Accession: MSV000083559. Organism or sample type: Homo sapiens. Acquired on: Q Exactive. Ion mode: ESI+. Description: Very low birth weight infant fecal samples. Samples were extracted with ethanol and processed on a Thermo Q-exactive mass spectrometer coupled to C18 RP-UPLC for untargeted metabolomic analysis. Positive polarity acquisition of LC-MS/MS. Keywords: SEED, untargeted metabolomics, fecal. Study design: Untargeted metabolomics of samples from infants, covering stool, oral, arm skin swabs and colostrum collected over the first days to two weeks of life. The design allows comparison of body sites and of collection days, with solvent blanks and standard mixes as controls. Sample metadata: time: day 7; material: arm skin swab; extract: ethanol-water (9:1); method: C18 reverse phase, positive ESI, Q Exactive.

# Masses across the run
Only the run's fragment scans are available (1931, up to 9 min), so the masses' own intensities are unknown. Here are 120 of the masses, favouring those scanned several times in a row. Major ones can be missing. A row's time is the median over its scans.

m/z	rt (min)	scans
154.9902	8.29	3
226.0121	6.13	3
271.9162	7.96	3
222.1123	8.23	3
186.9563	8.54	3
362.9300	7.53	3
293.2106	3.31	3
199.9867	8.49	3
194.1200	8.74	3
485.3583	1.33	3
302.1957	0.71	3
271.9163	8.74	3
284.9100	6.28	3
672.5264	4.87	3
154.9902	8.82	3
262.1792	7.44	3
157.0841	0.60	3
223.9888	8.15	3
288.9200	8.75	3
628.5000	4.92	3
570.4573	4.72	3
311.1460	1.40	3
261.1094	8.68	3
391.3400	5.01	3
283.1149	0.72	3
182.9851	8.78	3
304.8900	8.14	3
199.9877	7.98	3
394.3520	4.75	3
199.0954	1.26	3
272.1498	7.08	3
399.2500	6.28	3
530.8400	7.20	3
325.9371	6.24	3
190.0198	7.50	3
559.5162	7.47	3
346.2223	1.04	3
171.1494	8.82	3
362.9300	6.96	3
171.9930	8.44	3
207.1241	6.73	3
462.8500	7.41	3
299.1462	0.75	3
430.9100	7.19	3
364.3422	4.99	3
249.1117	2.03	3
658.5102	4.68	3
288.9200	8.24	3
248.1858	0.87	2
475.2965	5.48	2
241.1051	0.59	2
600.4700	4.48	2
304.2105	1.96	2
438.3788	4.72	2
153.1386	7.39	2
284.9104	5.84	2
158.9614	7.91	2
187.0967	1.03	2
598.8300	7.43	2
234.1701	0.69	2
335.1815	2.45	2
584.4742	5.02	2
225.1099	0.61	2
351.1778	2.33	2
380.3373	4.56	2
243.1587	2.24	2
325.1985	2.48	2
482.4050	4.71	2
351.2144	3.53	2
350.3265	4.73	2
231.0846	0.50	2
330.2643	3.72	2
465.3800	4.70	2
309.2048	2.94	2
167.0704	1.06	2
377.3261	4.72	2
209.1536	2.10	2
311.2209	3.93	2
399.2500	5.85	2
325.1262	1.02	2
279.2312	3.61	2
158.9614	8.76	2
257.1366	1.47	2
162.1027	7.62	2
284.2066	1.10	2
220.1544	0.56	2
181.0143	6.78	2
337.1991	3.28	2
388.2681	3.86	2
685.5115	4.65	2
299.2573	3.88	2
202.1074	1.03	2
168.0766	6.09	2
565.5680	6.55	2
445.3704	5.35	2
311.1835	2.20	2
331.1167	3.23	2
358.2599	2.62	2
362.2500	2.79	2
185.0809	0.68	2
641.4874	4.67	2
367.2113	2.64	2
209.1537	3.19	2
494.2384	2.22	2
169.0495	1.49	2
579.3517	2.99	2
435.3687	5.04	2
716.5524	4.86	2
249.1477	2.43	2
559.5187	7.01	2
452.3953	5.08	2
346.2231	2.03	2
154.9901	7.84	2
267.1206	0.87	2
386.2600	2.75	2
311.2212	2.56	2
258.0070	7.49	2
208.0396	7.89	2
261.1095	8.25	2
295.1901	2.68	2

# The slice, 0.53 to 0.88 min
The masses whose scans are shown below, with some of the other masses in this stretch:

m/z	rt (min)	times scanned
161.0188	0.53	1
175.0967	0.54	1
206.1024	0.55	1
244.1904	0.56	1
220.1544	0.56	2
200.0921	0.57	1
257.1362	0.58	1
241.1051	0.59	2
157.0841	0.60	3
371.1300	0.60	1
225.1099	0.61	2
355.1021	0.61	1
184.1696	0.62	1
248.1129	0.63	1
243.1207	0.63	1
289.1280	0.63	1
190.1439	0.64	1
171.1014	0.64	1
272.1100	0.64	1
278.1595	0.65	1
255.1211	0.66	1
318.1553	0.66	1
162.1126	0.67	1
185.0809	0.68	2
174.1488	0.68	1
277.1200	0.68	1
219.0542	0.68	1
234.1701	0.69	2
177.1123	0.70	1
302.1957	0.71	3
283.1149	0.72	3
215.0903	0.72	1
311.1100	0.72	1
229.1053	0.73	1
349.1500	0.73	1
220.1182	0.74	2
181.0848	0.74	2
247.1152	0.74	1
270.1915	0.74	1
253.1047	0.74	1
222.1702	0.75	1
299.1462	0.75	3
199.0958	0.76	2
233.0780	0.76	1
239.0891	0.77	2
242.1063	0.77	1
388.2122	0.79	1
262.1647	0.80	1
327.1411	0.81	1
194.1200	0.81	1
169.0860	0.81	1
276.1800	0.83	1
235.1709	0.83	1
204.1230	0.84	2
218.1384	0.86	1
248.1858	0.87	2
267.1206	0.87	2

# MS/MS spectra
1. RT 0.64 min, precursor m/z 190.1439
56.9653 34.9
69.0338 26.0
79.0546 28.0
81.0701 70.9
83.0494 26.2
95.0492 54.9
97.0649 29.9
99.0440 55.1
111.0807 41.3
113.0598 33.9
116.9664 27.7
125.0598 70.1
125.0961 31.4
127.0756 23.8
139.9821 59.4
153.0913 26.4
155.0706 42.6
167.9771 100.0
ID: C9H20NO3+; most likely C9H16O3 as [M+NH4]+. No structure assigned.

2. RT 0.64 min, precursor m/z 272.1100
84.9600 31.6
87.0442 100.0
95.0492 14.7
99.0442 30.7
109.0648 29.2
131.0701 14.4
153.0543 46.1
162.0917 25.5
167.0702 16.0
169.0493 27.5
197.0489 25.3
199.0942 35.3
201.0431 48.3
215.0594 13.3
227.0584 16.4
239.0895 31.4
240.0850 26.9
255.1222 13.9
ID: Precursor loses CH4O to 240.0850. Tentative composition C10H19NNaO6+. This ion alone may not settle the call.

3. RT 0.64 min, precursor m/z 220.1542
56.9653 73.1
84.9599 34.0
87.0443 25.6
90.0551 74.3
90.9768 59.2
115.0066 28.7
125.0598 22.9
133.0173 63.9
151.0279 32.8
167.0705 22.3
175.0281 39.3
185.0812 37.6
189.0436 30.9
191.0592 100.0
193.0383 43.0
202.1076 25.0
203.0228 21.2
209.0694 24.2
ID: Tentative composition C10H22NO4+. This scan alone may not settle the call. Some main peaks are unassigned, so the spectrum may be mixed.

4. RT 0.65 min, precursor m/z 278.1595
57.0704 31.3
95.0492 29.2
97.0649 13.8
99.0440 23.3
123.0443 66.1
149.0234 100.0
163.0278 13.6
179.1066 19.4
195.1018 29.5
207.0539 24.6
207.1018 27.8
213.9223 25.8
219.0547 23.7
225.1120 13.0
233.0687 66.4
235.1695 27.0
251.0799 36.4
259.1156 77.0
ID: C12H24NO6+; most likely C12H20O6 as [M+NH4]+. No structure assigned.

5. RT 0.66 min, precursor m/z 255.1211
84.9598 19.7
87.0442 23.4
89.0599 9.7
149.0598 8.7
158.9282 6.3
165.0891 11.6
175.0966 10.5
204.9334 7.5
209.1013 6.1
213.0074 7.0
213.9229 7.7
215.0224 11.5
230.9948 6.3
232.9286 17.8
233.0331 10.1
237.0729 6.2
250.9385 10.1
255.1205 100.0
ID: Tentative composition C11H20NaO5+. This scan alone may not settle the call.

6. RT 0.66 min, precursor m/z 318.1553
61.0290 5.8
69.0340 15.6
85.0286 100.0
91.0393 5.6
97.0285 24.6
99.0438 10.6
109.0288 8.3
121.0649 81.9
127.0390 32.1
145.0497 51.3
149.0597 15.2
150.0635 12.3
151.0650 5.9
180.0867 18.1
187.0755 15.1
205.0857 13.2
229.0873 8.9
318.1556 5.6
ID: Tentatively Salidroside, OCC1OC(OCCc2ccc(O)cc2)C(O)C(O)C1O or a related isomer (C14H20O7, [M+NH4]+). Likely class: Organooxygen compounds.

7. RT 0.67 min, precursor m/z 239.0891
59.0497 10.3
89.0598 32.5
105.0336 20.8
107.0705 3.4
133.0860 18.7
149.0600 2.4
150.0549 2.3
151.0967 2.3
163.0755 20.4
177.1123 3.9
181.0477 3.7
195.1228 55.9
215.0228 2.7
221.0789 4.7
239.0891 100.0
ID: Tentative composition C10H16NaO5+. This scan alone may not settle the call.

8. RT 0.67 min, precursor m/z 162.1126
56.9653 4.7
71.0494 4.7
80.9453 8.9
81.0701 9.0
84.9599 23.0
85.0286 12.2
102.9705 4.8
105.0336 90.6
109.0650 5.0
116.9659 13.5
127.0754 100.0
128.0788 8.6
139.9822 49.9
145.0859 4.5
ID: Precursor loses H2O + NH3 to 127.0754. C7H16NO3+; most likely C7H12O3 as [M+NH4]+. No structure assigned. Some main peaks are unassigned, so the spectrum may be mixed.

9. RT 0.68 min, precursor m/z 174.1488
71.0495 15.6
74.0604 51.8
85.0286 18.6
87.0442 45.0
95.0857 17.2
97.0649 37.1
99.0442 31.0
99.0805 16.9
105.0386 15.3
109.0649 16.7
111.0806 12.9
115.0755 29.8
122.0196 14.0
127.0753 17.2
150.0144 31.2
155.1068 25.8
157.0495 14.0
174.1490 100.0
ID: Precursor loses C3H9N to 115.0755. [M+H]+ of C9H19NO2; best candidate, uncertain: CC1(C)CC(O)CC(C)(C)N1O.
Candidates for C9H19NO2 [M+H]+, with the chance of each:
CC1(C)CC(O)CC(C)(C)N1O 0.55
3,3,7,7-tetramethyloxazepan-5-ol, CC1(C)CC(O)CC(C)(C)ON1 0.03
something else 0.42

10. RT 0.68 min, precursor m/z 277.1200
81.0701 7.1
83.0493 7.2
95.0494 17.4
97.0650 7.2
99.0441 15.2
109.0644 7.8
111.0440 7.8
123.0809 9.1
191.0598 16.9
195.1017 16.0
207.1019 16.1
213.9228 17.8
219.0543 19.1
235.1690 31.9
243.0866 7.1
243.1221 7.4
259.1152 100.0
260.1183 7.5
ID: By mass alone: 123.0809 C8H11O+, 95.0494 C6H7O+, 81.0701 C6H9+.

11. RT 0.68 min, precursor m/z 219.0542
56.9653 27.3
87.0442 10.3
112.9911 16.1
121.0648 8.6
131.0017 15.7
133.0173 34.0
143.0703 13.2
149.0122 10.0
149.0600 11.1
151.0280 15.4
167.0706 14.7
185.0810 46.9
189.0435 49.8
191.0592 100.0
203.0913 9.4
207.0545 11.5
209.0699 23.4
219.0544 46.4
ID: Likely calcium adduct ion: CaC7H15O5+. This scan alone may not settle the call.

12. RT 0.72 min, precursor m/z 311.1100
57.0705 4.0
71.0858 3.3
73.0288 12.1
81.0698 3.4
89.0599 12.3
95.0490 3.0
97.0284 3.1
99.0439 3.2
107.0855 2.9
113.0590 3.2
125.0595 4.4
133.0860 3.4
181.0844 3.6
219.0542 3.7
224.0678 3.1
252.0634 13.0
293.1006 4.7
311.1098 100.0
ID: Precursor loses H2O to 293.1006. By mass alone: 89.0599 C4H9O2+, 81.0698 C6H9+, 73.0288 C3H5O2+, 71.0858 C5H11+, 57.0705 C4H9+. Often a marker: 89.0599 (polyethylene glycol unit); isomers are possible.

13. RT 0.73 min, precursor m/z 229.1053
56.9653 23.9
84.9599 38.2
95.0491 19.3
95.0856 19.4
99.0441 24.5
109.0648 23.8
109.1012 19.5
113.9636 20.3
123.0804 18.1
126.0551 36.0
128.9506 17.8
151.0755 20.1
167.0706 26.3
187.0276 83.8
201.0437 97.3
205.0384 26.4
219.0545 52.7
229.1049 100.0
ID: The ion is C9H18NaO5+. This scan alone may not settle the call.

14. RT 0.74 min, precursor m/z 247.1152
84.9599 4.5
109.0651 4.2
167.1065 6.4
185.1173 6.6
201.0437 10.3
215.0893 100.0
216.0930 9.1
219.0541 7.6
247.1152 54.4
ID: Precursor loses CH4O to 215.0893. Tentative composition C9H20NaO6+. This scan alone may not settle the call.

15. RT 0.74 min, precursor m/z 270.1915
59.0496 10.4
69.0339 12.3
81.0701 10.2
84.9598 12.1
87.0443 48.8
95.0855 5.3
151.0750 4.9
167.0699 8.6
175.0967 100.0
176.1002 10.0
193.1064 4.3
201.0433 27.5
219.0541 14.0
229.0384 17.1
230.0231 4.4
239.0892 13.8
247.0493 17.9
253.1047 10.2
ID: Tentative composition C11H28NO6+.

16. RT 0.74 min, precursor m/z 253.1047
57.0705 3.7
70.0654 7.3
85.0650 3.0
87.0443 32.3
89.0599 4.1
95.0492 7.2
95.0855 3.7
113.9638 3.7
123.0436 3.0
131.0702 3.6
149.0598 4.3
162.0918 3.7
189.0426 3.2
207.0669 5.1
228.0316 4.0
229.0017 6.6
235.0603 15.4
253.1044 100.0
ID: By mass alone: 95.0855 C7H11+, 89.0599 C4H9O2+, 87.0443 C4H7O2+, 70.0654 C4H8N+, 57.0705 C4H9+. Often a marker: 70.0654 (proline immonium); isomers are possible.

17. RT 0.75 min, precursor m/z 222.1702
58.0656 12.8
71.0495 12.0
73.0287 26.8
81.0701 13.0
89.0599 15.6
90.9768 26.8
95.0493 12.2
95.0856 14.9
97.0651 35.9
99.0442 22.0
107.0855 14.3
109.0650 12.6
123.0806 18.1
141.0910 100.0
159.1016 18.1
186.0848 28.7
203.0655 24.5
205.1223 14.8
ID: C10H24NO4+; most likely C10H20O4 as [M+NH4]+. No structure assigned.

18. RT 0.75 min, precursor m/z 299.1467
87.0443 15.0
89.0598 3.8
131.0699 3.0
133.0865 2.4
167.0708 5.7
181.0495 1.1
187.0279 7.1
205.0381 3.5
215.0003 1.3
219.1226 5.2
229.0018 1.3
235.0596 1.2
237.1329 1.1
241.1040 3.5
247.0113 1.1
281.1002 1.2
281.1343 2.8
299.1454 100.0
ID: Tentative composition C13H24NaO6+. This scan alone may not settle the call.

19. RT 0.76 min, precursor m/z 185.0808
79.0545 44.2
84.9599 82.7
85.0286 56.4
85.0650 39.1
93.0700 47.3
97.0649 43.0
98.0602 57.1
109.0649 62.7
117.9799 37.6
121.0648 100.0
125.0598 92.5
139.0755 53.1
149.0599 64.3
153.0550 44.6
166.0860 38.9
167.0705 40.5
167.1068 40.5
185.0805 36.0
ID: Precursor loses 2 H2O to 149.0599, CH2O2 to 139.0755, C2H4O2 to 125.0598, CH2O2 + H2O to 121.0648. C9H13O4+; most likely C9H12O4 as [M+H]+. No structure assigned.

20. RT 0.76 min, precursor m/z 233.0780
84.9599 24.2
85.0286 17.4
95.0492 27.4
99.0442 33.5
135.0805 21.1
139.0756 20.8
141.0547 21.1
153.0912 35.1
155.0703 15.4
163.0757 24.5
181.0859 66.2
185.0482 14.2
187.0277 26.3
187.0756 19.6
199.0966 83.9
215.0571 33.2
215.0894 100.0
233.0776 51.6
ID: Tentative composition C11H14NaO4+. This ion alone may not settle the call.

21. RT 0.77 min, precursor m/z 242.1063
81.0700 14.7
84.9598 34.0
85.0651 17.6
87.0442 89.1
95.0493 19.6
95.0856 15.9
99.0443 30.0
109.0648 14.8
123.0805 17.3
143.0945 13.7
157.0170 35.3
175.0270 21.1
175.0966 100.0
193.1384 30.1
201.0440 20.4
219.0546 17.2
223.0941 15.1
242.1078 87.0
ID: By mass alone: 95.0856 C7H11+, 95.0493 C6H7O+, 85.0651 C5H9O+, 81.0700 C6H9+. Candidate ion formulas, none certain: C8H20NO5S+, score 0.10.

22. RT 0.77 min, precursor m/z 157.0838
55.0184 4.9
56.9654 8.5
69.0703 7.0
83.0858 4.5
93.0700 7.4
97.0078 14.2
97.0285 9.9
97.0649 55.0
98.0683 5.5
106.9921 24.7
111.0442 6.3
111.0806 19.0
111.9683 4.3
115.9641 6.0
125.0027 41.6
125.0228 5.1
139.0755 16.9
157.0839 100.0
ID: Tentative composition C6H14NaO3+. This scan alone may not settle the call.

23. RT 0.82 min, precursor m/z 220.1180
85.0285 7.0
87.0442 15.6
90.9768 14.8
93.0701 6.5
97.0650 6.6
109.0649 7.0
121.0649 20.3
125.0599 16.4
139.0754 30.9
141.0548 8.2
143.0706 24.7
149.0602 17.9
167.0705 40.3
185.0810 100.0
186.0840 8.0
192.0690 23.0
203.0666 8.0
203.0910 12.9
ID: C9H18NO5+; most likely C9H14O5 as [M+NH4]+. No structure assigned.
Candidates for C9H14O5 [M+NH4]+, with the chance of each:
3-hydroxy-4-(6-oxooxan-2-yl)butanoic acid, O=C(O)CC(O)CC1CCCC(=O)O1 0.04
4-oxononanedioic acid, O=C(O)CCCCC(=O)CCC(=O)O 0.04
O=C(O)CCC1CCC(CC(=O)O)O1 (in silico) 0.03
something else 0.89

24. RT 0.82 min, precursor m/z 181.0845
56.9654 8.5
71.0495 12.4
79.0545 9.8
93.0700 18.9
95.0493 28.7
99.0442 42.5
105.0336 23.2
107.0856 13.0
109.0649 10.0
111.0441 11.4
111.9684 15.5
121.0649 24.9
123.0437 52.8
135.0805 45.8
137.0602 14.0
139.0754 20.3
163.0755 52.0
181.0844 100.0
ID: By mass alone: 107.0856 C8H11+, 93.0700 C7H9+, 79.0545 C6H7+, 71.0495 C4H7O+.

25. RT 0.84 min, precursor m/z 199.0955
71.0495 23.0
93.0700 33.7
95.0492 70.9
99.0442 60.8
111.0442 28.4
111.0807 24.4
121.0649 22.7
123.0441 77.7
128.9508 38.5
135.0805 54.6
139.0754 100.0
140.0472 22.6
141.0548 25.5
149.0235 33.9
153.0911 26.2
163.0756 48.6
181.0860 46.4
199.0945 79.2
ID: Precursor loses H2O to 181.0860, 2 H2O to 163.0756, C2H4O2 to 139.0754, CH2O2 + H2O to 135.0805. By mass alone: 93.0700 C7H9+, 71.0495 C4H7O+.

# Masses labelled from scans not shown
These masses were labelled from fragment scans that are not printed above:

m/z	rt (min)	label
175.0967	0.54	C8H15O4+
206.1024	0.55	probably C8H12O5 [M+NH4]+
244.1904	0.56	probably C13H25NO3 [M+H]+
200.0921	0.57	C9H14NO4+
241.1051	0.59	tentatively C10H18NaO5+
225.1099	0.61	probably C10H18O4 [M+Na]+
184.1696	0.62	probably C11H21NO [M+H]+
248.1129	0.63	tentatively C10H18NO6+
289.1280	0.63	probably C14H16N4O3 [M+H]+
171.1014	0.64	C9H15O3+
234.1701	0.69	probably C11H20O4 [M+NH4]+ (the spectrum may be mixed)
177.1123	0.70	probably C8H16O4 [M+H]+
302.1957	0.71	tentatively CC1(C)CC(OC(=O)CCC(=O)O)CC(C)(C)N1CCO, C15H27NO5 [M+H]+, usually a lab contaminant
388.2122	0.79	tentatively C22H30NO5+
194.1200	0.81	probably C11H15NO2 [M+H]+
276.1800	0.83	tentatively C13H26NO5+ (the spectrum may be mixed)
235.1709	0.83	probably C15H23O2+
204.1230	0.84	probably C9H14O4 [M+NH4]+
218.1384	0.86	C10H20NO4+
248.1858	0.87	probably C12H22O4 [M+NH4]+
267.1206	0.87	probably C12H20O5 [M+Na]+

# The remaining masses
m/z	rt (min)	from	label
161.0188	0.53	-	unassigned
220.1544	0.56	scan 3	tentatively C10H22NO4+ (the spectrum may be mixed)
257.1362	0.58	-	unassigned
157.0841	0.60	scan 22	tentatively C6H14NaO3+
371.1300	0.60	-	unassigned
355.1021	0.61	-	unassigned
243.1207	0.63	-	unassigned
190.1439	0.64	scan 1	probably C9H16O3 [M+NH4]+
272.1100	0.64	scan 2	tentatively C10H19NNaO6+
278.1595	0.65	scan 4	probably C12H20O6 [M+NH4]+
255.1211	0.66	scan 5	tentatively C11H20NaO5+
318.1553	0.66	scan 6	tentatively Salidroside or an isomer, C14H20O7 [M+NH4]+
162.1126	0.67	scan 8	probably C7H12O3 [M+NH4]+ (the spectrum may be mixed)
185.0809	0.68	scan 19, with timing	probably [M+H-H2O]+ of the molecule that gives 220.1182 (C9H14O5)
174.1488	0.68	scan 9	tentatively CC1(C)CC(O)CC(C)(C)N1O, C9H19NO2 [M+H]+
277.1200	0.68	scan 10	unassigned
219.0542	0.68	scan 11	probably a calcium adduct ion
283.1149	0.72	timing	probably [M+Na]+ of the molecule that gives 278.1595 (C12H20O6)
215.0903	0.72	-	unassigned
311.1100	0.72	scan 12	unassigned
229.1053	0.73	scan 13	probably C9H18NaO5+
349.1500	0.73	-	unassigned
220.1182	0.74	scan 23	probably C9H14O5 [M+NH4]+
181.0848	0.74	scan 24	unassigned
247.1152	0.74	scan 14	tentatively C9H20NaO6+
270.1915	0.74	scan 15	tentatively C11H28NO6+
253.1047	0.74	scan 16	unassigned
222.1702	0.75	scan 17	probably C10H20O4 [M+NH4]+
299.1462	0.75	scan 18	tentatively C13H24NaO6+
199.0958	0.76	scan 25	unassigned
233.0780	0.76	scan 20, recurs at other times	tentatively C11H14NaO4+ (perhaps background, or a peak's tail)
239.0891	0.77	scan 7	tentatively C10H16NaO5+
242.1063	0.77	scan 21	unassigned
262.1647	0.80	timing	probably [M+NH4]+ of the molecule that gives 267.1206 (C12H20O5)
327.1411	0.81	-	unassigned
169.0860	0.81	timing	probably [M+H-H2O]+ of the molecule that gives 204.1230 (C9H14O4)

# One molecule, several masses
- At 0.65 min, 2 masses probably come from one molecule, C12H20O6: 278.1595 [M+NH4]+ and 283.1149 [M+Na]+.
- At 0.74 min, 2 masses probably come from one molecule, C9H14O5: 220.1182 [M+NH4]+ and 185.0809 [M+H-H2O]+.
- At 0.84 min, 2 masses probably come from one molecule, C9H14O4: 204.1230 [M+NH4]+ and 169.0860 [M+H-H2O]+.
- At 0.87 min, 2 masses probably come from one molecule, C12H20O5: 267.1206 [M+Na]+ and 262.1647 [M+NH4]+.